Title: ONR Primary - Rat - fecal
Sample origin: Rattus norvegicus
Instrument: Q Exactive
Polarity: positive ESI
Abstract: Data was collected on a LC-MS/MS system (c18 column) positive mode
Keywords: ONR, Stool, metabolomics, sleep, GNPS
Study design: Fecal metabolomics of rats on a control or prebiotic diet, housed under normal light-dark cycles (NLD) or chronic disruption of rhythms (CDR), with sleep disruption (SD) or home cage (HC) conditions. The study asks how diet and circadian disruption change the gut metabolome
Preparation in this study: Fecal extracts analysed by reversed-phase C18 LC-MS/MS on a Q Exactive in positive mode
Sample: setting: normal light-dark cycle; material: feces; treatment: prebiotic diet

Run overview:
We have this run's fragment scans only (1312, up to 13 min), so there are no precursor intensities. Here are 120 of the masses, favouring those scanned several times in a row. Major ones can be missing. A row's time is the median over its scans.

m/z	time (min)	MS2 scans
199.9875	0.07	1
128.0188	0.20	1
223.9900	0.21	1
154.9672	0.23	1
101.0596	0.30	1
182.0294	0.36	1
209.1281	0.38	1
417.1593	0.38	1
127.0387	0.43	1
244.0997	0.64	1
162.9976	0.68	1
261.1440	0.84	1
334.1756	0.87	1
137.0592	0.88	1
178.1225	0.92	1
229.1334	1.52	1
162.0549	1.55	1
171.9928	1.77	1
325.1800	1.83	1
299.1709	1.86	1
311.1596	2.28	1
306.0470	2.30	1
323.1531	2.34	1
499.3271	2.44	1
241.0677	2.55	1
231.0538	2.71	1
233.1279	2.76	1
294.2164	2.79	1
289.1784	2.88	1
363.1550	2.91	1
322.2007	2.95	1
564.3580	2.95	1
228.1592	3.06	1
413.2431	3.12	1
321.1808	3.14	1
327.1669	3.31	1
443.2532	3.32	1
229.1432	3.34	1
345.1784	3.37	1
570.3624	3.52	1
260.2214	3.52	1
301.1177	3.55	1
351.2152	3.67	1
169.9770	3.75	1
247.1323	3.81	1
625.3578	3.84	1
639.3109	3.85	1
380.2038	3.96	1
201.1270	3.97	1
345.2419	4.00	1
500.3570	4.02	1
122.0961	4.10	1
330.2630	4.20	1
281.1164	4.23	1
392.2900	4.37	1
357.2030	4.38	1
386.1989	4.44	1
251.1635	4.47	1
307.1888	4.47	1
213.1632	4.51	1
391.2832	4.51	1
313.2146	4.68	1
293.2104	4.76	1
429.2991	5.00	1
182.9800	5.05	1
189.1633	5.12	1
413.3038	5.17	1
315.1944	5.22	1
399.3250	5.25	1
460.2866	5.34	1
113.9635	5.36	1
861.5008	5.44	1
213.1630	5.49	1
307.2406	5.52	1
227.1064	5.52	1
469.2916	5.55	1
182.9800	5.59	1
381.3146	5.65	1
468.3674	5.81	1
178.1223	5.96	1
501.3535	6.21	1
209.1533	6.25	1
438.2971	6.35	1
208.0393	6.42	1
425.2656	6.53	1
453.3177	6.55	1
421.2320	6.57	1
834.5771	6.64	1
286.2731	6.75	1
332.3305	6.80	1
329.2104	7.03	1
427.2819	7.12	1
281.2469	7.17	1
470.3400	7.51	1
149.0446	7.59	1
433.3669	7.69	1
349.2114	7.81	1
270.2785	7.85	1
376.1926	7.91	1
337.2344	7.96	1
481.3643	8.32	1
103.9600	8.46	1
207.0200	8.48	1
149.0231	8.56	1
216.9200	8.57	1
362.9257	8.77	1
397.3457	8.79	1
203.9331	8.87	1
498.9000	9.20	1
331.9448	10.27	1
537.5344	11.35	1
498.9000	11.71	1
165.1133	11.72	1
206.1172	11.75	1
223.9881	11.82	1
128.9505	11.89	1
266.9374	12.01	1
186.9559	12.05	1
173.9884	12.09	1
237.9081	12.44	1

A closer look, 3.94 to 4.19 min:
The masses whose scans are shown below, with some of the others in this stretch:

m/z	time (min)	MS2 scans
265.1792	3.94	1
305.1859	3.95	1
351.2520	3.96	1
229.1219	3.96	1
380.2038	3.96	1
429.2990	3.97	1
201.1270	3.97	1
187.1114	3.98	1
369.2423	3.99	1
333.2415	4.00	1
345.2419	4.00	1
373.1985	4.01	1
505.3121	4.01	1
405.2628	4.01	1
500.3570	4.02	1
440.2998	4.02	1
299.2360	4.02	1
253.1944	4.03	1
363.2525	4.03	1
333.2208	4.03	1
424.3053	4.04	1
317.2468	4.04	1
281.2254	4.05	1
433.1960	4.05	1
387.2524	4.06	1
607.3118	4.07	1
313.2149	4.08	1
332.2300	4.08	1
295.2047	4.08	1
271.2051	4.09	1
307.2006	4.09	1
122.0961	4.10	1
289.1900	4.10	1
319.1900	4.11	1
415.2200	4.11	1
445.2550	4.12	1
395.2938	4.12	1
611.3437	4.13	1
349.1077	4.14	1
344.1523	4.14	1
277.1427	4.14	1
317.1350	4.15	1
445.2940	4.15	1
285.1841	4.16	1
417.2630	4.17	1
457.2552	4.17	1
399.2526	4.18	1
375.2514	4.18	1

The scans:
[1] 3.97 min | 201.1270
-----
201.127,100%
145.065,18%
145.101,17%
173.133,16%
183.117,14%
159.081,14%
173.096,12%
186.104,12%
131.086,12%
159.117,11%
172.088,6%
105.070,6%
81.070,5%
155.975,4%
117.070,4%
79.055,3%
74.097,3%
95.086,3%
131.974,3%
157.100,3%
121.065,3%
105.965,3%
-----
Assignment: Ion formula C14H17O+; adduct and structure open. Confidence 1.00.
Peak assignments:
  201.127 C14H17O+ (precursor)
  186.104 C13H14O+•
  183.117 C14H15+
  173.133 C13H17+
  173.096 C12H13O+
  172.088 C12H12O+•
  159.117 C12H15+
  159.081 C11H11O+
  157.100 C12H13+
  145.101 C11H13+
  145.065 C10H9O+
  131.086 C10H11+
  121.065 C8H9O+
  117.070 C9H9+
  105.070 C8H9+
  95.086 C7H11+
  81.070 C6H9+
  79.055 C6H7+

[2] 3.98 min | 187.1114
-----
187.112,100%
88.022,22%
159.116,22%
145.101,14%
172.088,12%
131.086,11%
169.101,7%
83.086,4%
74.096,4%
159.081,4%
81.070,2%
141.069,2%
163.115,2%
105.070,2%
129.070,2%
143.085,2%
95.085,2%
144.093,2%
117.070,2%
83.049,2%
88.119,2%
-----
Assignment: Best ion formula, uncertain: C13H15O+. Confidence 0.78.
Peak assignments:
  187.112 C13H15O+ (precursor)
  172.088 C12H12O+•
  169.101 C13H13+
  159.116 C12H15+
  159.081 C11H11O+
  145.101 C11H13+
  143.085 C11H11+
  141.069 C11H9+
  131.086 C10H11+
  129.070 C10H9+
  117.070 C9H9+
  105.070 C8H9+
  95.085 C7H11+
  83.086 C6H11+
  83.049 C5H7O+
  81.070 C6H9+

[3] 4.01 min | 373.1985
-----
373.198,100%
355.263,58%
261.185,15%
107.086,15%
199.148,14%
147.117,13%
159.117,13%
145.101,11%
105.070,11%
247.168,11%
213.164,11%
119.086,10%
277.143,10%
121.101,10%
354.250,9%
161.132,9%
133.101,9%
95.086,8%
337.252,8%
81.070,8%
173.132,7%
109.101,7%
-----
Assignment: Ion C20H30NaO5+, likely [M+Na]+ of C20H30O5; structure open. Confidence 0.75.
Peak assignments:
  373.198 C20H30NaO5+ (precursor)
  277.143 C16H21O4+
  261.185 C17H25O2+
  247.168 C16H23O2+
  213.164 C16H21+
  199.148 C15H19+
  173.132 C13H17+
  161.132 C12H17+
  159.117 C12H15+
  147.117 C11H15+
  145.101 C11H13+
  133.101 C10H13+
  121.101 C9H13+
  119.086 C9H11+
  109.101 C8H13+
  107.086 C8H11+
  105.070 C8H9+
  95.086 C7H11+
  81.070 C6H9+

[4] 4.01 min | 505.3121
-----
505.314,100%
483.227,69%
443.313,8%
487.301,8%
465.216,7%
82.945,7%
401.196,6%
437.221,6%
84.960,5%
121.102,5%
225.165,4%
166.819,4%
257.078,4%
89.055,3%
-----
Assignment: Best ion formula, uncertain: C27H46NaO7+. This scan alone may not settle the call.

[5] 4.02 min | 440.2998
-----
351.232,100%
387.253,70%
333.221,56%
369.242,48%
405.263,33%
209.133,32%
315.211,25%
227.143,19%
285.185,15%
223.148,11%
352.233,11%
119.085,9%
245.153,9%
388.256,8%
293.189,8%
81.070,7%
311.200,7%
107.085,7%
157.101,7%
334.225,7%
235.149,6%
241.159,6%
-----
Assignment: Ion C24H42NO6+, likely [M+NH4]+ of C24H38O6; structure open. Confidence 0.89. Likely class: Steroids and steroid derivatives.
Peak assignments:
  405.263 C24H37O5+
  387.253 C24H35O4+
  369.242 C24H33O3+
  351.232 C24H31O2+
  311.200 C21H27O2+
  293.189 C21H25O+
  241.159 C17H21O+
  235.149 C18H19+
  227.143 C16H19O+
  223.148 C17H19+
  209.133 C16H17+
  157.101 C12H13+
  119.085 C9H11+
  107.085 C8H11+
  81.070 C6H9+
Chance of each structure for C24H38O6 [M+NH4]+:
  CC(CCC(=O)O)C1CCC2C3C(=O)C(O)C4CC(O)CCC4(C)C3CC(O)C12C: 15%
  CC(CCC(=O)O)C1CCC2C3C(O)CC4CC(O)CCC4(C)C3C(=O)C(O)C12C: 11%
  CC(CCC(=O)O)C1CCC2C3C(O)CC4CC(=O)C(O)CC4(C)C3CC(O)C12C: 5%
  not listed: 69%

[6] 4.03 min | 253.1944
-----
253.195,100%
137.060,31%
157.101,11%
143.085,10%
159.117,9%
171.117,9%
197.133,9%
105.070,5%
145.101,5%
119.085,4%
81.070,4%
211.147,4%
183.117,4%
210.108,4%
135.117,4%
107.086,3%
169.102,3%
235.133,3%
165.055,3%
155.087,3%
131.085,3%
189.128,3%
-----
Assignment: Best ion formula, uncertain: C19H25+. May be an in-source fragment. Confidence 0.50.
Peak assignments:
  253.195 C19H25+ (precursor)
  211.147 C16H19+
  197.133 C15H17+
  183.117 C14H15+
  171.117 C13H15+
  169.102 C13H13+
  159.117 C12H15+
  157.101 C12H13+
  145.101 C11H13+
  143.085 C11H11+
  135.117 C10H15+
  131.085 C10H11+
  119.085 C9H11+
  107.086 C8H11+
  105.070 C8H9+
  81.070 C6H9+

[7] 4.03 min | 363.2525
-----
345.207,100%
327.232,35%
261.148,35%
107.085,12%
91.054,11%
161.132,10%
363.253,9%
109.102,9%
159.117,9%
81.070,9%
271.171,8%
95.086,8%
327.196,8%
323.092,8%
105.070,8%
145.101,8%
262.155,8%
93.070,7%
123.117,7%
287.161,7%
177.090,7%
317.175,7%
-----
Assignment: Best ion formula, uncertain: C22H35O4+.

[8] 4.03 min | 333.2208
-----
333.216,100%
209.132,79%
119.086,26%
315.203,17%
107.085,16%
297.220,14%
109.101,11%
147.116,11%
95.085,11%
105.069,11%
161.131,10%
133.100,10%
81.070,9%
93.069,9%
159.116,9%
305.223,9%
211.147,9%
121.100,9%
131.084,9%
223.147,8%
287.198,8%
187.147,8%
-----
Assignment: Ranked ion formulas (unconfirmed): C24H29O+ 0.75. If C24H29O+: fragments: 209.132 C16H17+, 147.116 C11H15+, 133.100 C10H13+, 121.100 C9H13+, 119.086 C9H11+, 109.101 C8H13+, 107.085 C8H11+, 105.069 C8H9+, 95.085 C7H11+, 93.069 C7H9+, 81.070 C6H9+.

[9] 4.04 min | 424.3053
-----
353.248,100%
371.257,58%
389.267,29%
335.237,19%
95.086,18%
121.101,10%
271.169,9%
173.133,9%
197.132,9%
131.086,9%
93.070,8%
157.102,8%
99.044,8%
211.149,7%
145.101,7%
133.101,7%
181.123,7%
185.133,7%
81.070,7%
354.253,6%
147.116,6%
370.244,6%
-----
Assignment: [M+NH4]+ of C24H38O5; probably CC(CCC(=O)O)C1CCC2C3C(=O)C(O)C4CC(O)CCC4(C)C3CCC12C or a near isomer. Confidence 0.72. Likely class: Steroids and steroid derivatives.
Peak assignments:
  371.257 C24H35O3+
  353.248 C24H33O2+
  335.237 C24H31O+
  211.149 C16H19+
  197.132 C15H17+
  185.133 C14H17+
  181.123 C11H17O2+
  173.133 C13H17+
  157.102 C12H13+
  147.116 C11H15+
  145.101 C11H13+
  133.101 C10H13+
  131.086 C10H11+
  121.101 C9H13+
  99.044 C5H7O2+
  95.086 C7H11+
  93.070 C7H9+
  81.070 C6H9+

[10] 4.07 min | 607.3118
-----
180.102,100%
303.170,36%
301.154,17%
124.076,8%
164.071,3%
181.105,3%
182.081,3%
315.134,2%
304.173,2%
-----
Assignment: Best ion formula, uncertain: C33H43N4O7+. Confidence 0.72. Likely class: Tetrapyrroles and derivatives.
Peak assignments:
  303.170 C17H23N2O3+
  301.154 C17H21N2O3+
  180.102 C10H14NO2+
  124.076 C7H10NO+

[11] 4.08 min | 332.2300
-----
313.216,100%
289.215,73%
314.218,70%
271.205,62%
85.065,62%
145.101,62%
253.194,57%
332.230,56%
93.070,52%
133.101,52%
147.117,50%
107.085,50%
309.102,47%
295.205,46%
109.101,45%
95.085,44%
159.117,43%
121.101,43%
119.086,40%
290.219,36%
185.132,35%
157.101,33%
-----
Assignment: Small ions: 147.117 C11H15+, 133.101 C10H13+, 121.101 C9H13+, 119.086 C9H11+, 109.101 C8H13+, 107.085 C8H11+, 95.085 C7H11+, 93.070 C7H9+, 85.065 C5H9O+.

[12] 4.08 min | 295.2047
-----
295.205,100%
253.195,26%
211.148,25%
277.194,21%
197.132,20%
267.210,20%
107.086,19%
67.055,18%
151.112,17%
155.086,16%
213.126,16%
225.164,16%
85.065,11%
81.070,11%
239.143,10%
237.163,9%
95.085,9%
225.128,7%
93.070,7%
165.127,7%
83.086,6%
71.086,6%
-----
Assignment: Best ion formula, uncertain: C21H27O+. Confidence 0.89.
Peak assignments:
  295.205 C21H27O+ (precursor)
  277.194 C21H25+
  267.210 C20H27+
  253.195 C19H25+
  239.143 C17H19O+
  237.163 C18H21+
  225.164 C17H21+
  225.128 C16H17O+
  213.126 C15H17O+
  211.148 C16H19+
  197.132 C15H17+
  165.127 C11H17O+
  155.086 C12H11+
  151.112 C10H15O+
  107.086 C8H11+
  95.085 C7H11+
  93.070 C7H9+
  85.065 C5H9O+
  83.086 C6H11+
  81.070 C6H9+
  71.086 C5H11+
  67.055 C5H7+

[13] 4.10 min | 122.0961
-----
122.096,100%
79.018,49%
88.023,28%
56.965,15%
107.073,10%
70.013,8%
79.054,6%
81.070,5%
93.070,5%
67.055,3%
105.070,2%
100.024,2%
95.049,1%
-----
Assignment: Ion C8H12N+, likely [M+H]+ of C8H11N; structure open.

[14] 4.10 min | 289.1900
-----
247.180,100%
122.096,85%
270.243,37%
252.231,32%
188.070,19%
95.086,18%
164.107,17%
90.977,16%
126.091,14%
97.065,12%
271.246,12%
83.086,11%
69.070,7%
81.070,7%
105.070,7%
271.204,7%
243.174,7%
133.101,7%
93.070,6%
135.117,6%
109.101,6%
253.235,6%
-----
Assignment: Ion formula C17H25N2O2+; adduct and structure open. This scan alone may not settle the call. Confidence 0.94.
Peak assignments:
  247.180 C15H23N2O+
  188.070 C11H10NO2+
  164.107 C10H14NO+
  135.117 C10H15+
  133.101 C10H13+
  126.091 C7H12NO+
  122.096 C8H12N+
  109.101 C8H13+
  105.070 C8H9+
  97.065 C6H9O+
  95.086 C7H11+
  93.070 C7H9+
  83.086 C6H11+
  81.070 C6H9+
  69.070 C5H9+

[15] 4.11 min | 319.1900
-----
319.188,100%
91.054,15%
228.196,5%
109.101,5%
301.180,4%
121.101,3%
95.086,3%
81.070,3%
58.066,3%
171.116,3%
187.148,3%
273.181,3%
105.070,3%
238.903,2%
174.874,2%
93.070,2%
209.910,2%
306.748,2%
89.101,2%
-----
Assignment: Precursor loses H2O to 301.180, C5H8O4 to 187.148. Small ions: 171.116 C13H15+, 121.101 C9H13+, 109.101 C8H13+, 105.070 C8H9+, 95.086 C7H11+, 93.070 C7H9+, 91.054 C7H7+, 81.070 C6H9+, 58.066 C3H8N+. Commonly read as 91.054 (benzyl or tropylium), though other structures fit.

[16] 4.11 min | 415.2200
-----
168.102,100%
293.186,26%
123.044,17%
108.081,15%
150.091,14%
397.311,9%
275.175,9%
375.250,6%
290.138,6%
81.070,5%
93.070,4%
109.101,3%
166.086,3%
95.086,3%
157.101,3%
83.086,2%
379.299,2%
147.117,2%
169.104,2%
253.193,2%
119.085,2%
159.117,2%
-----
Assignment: Best ion formula, uncertain: C23H31N2O5+. Confidence 0.50.
Peak assignments:
  293.186 C16H25N2O3+
  290.138 C16H20NO4+
  275.175 C16H23N2O2+
  168.102 C9H14NO2+
  150.091 C9H12NO+
  123.044 C7H7O2+
  108.081 C7H10N+
  93.070 C7H9+
  81.070 C6H9+

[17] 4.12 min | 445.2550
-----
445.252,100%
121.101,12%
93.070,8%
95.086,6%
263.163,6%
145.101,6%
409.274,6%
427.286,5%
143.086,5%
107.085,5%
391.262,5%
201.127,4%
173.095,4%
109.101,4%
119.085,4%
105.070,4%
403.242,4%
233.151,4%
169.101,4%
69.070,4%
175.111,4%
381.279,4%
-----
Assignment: Small ions: 169.101 C13H13+, 145.101 C11H13+, 143.086 C11H11+, 121.101 C9H13+, 109.101 C8H13+, 107.085 C8H11+, 105.070 C8H9+, 95.086 C7H11+, 93.070 C7H9+, 69.070 C5H9+.

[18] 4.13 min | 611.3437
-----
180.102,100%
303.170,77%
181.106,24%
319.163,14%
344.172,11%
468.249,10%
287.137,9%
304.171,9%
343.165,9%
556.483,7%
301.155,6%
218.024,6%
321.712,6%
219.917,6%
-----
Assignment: Ion C33H47N4O7+, likely [M+H]+ of C33H46N4O7; structure open. This scan alone may not settle the call. Confidence 0.81.
Peak assignments:
  468.249 C26H34N3O5+
  344.172 C19H24N2O4+•
  343.165 C19H23N2O4+
  303.170 C17H23N2O3+
  301.155 C17H21N2O3+
  180.102 C10H14NO2+

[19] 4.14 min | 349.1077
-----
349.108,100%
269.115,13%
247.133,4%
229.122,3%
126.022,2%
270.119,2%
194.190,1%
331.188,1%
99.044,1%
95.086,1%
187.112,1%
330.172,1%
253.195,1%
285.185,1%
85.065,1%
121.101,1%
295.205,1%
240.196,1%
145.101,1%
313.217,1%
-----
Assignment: Ion C16H22NaO5S+, likely [M+Na]+ of C16H22O5S; structure open. Confidence 0.94.
Peak assignments:
  349.108 C16H22NaO5S+ (precursor)
  269.115 C15H18NaO3+
  247.133 C15H19O3+
  229.122 C15H17O2+
  187.112 C13H15O+
  145.101 C11H13+
  121.101 C9H13+
  99.044 C5H7O2+
  95.086 C7H11+
  85.065 C5H9O+

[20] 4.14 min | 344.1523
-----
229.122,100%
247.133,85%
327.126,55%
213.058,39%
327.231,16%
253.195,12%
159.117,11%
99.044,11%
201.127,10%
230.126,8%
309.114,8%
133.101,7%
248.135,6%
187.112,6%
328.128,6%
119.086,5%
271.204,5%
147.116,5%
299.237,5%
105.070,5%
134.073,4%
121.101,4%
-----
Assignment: Appears at about the same time as scan 19, and together they fit one molecule, C16H22O5S, as [M+Na]+ there and [M+NH4]+ here. The ion is then C16H26NO5S+.
Peak assignments:
  327.126 C16H23O5S+
  309.114 C16H21O4S+
  247.133 C15H19O3+
  229.122 C15H17O2+
  213.058 C10H13O3S+
  201.127 C14H17O+
  187.112 C13H15O+
  159.117 C12H15+
  147.116 C11H15+
  133.101 C10H13+
  121.101 C9H13+
  119.086 C9H11+
  105.070 C8H9+
  99.044 C5H7O2+

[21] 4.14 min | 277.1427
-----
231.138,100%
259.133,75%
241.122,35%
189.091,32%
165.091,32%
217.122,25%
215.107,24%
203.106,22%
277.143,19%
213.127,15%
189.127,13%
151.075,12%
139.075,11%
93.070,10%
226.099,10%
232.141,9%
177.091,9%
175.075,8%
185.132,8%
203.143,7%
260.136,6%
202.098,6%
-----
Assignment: Ion C16H21O4+, likely [M+H]+ of C16H20O4; structure open. Confidence 0.85.
Peak assignments:
  277.143 C16H21O4+ (precursor)
  259.133 C16H19O3+
  241.122 C16H17O2+
  231.138 C15H19O2+
  226.099 C15H14O2+•
  217.122 C14H17O2+
  215.107 C14H15O2+
  213.127 C15H17O+
  203.143 C14H19O+
  203.106 C13H15O2+
  189.127 C13H17O+
  189.091 C12H13O2+
  185.132 C14H17+
  177.091 C11H13O2+
  175.075 C11H11O2+
  165.091 C10H13O2+
  151.075 C9H11O2+
  139.075 C8H11O2+
  93.070 C7H9+
Chance of each structure:
  CC1=C(C)C(=O)C(CCC2(C)CCC(=O)O2)=C(C)C1=O as [M+H]+: 21%
  CC(=CCC1=C(C)C(=O)C(C)=C(C)C1=O)CCC(=O)O as [M+H]+: 16%
  Tocopheronic acid, CC1=C(C)C(=O)C(CCC(C)(O)CCC(=O)O)=C(C)C1=O as [M+H-H2O]+: 7%
  not listed: 56%

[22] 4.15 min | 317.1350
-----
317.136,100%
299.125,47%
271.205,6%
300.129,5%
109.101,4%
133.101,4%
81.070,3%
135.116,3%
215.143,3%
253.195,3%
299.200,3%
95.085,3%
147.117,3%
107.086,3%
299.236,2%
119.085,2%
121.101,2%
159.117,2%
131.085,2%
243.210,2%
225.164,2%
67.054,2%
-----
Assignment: Ion C16H22NaO5+, likely [M+Na]+ of C16H22O5; structure open. Confidence 0.75.
Peak assignments:
  317.136 C16H22NaO5+ (precursor)
  299.125 C16H20NaO4+
  215.143 C15H19O+
  159.117 C12H15+
  147.117 C11H15+
  135.116 C10H15+
  133.101 C10H13+
  131.085 C10H11+
  121.101 C9H13+
  119.085 C9H11+
  109.101 C8H13+
  107.086 C8H11+
  95.085 C7H11+
  81.070 C6H9+
  67.054 C5H7+

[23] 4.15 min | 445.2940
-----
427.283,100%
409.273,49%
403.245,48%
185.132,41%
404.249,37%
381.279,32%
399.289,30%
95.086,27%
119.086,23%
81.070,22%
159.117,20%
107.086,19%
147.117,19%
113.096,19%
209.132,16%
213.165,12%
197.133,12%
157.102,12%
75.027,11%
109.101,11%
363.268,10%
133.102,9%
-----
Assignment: Precursor loses H2O to 427.283, 2 H2O to 409.273, CH2O2 to 399.289, CH2O2 + H2O to 381.279. Small ions: 159.117 C12H15+, 157.102 C12H13+, 147.117 C11H15+, 133.102 C10H13+, 119.086 C9H11+, 113.096 C7H13O+, 109.101 C8H13+, 107.086 C8H11+, 95.086 C7H11+, 81.070 C6H9+.

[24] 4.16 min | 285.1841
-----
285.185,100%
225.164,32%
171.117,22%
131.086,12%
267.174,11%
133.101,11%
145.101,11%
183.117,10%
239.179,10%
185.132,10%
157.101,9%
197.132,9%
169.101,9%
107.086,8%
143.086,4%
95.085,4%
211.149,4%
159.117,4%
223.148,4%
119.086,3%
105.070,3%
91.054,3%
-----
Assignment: Ion formula C19H25O2+; adduct and structure open. Confidence 0.99.
Peak assignments:
  285.185 C19H25O2+ (precursor)
  267.174 C19H23O+
  239.179 C18H23+
  225.164 C17H21+
  223.148 C17H19+
  211.149 C16H19+
  197.132 C15H17+
  185.132 C14H17+
  183.117 C14H15+
  171.117 C13H15+
  169.101 C13H13+
  159.117 C12H15+
  157.101 C12H13+
  145.101 C11H13+
  143.086 C11H11+
  133.101 C10H13+
  131.086 C10H11+
  119.086 C9H11+
  107.086 C8H11+
  105.070 C8H9+
  95.085 C7H11+
  91.054 C7H7+

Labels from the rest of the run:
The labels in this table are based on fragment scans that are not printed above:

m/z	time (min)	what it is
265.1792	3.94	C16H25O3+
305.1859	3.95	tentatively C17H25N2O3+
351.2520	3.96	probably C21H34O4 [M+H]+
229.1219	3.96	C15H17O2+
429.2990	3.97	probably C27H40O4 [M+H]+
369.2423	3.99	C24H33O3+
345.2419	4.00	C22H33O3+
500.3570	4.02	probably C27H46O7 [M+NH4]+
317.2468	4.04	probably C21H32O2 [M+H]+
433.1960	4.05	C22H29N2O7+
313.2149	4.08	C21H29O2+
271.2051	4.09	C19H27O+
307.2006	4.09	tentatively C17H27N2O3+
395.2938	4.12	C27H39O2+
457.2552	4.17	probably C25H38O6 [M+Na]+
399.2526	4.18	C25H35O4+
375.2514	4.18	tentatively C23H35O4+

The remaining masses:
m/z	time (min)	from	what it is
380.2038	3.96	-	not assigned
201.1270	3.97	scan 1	C14H17O+
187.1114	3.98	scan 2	tentatively C13H15O+
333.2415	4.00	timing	probably [M+H-H2O]+ of the molecule that gives 351.2520 (C21H34O4)
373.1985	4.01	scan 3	probably C20H30O5 [M+Na]+
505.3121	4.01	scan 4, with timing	probably [M+Na]+ of the molecule that gives 500.3570 (C27H46O7)
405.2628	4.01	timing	probably [M+H-H2O]+ of the molecule that gives 440.2998 (C24H38O6)
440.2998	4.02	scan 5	probably C24H38O6 [M+NH4]+
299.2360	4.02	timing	probably [M+H-H2O]+ of the molecule that gives 317.2468 (C21H32O2)
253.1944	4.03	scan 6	tentatively C19H25+
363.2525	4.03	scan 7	tentatively C22H35O4+
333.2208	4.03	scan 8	not assigned
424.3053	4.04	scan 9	likely CC(CCC(=O)O)C1CCC2C3C(=O)C(O)C4CC(O)CCC4(C)C3CCC12C or an isomer, C24H38O5 [M+NH4]+
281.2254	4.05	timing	probably [M+H-2H2O]+ of the molecule that gives 317.2468 (C21H32O2)
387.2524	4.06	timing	probably [M+H-2H2O]+ of the molecule that gives 440.2998 (C24H38O6)
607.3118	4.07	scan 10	tentatively C33H43N4O7+
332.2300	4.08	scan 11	not assigned
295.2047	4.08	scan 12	tentatively C21H27O+
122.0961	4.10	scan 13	probably C8H11N [M+H]+
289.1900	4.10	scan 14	probably C17H25N2O2+
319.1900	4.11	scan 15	not assigned
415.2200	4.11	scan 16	tentatively C23H31N2O5+
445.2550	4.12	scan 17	not assigned
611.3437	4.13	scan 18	probably C33H46N4O7 [M+H]+
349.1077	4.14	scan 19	probably C16H22O5S [M+Na]+
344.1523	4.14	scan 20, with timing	probably [M+NH4]+ of the molecule that gives 349.1077 (C16H22O5S)
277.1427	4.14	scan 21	probably C16H20O4 [M+H]+
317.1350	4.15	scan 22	probably C16H22O5 [M+Na]+
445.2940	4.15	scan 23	not assigned
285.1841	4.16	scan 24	C19H25O2+
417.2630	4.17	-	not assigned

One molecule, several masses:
- At 3.96 min, 2 masses probably come from one molecule, C21H34O4: 351.2520 [M+H]+ and 333.2415 [M+H-H2O]+.
- At 4.02 min, 2 masses probably come from one molecule, C27H46O7: 500.3570 [M+NH4]+ and 505.3121 [M+Na]+.
- At 4.02 min, 3 masses probably come from one molecule, C24H38O6: 440.2998 [M+NH4]+, 405.2628 [M+H-H2O]+ and 387.2524 [M+H-2H2O]+.
- At 4.04 min, 3 masses probably come from one molecule, C21H32O2: 317.2468 [M+H]+, 299.2360 [M+H-H2O]+ and 281.2254 [M+H-2H2O]+.
- At 4.14 min, 2 masses probably come from one molecule, C16H22O5S: 349.1077 [M+Na]+ and 344.1523 [M+NH4]+.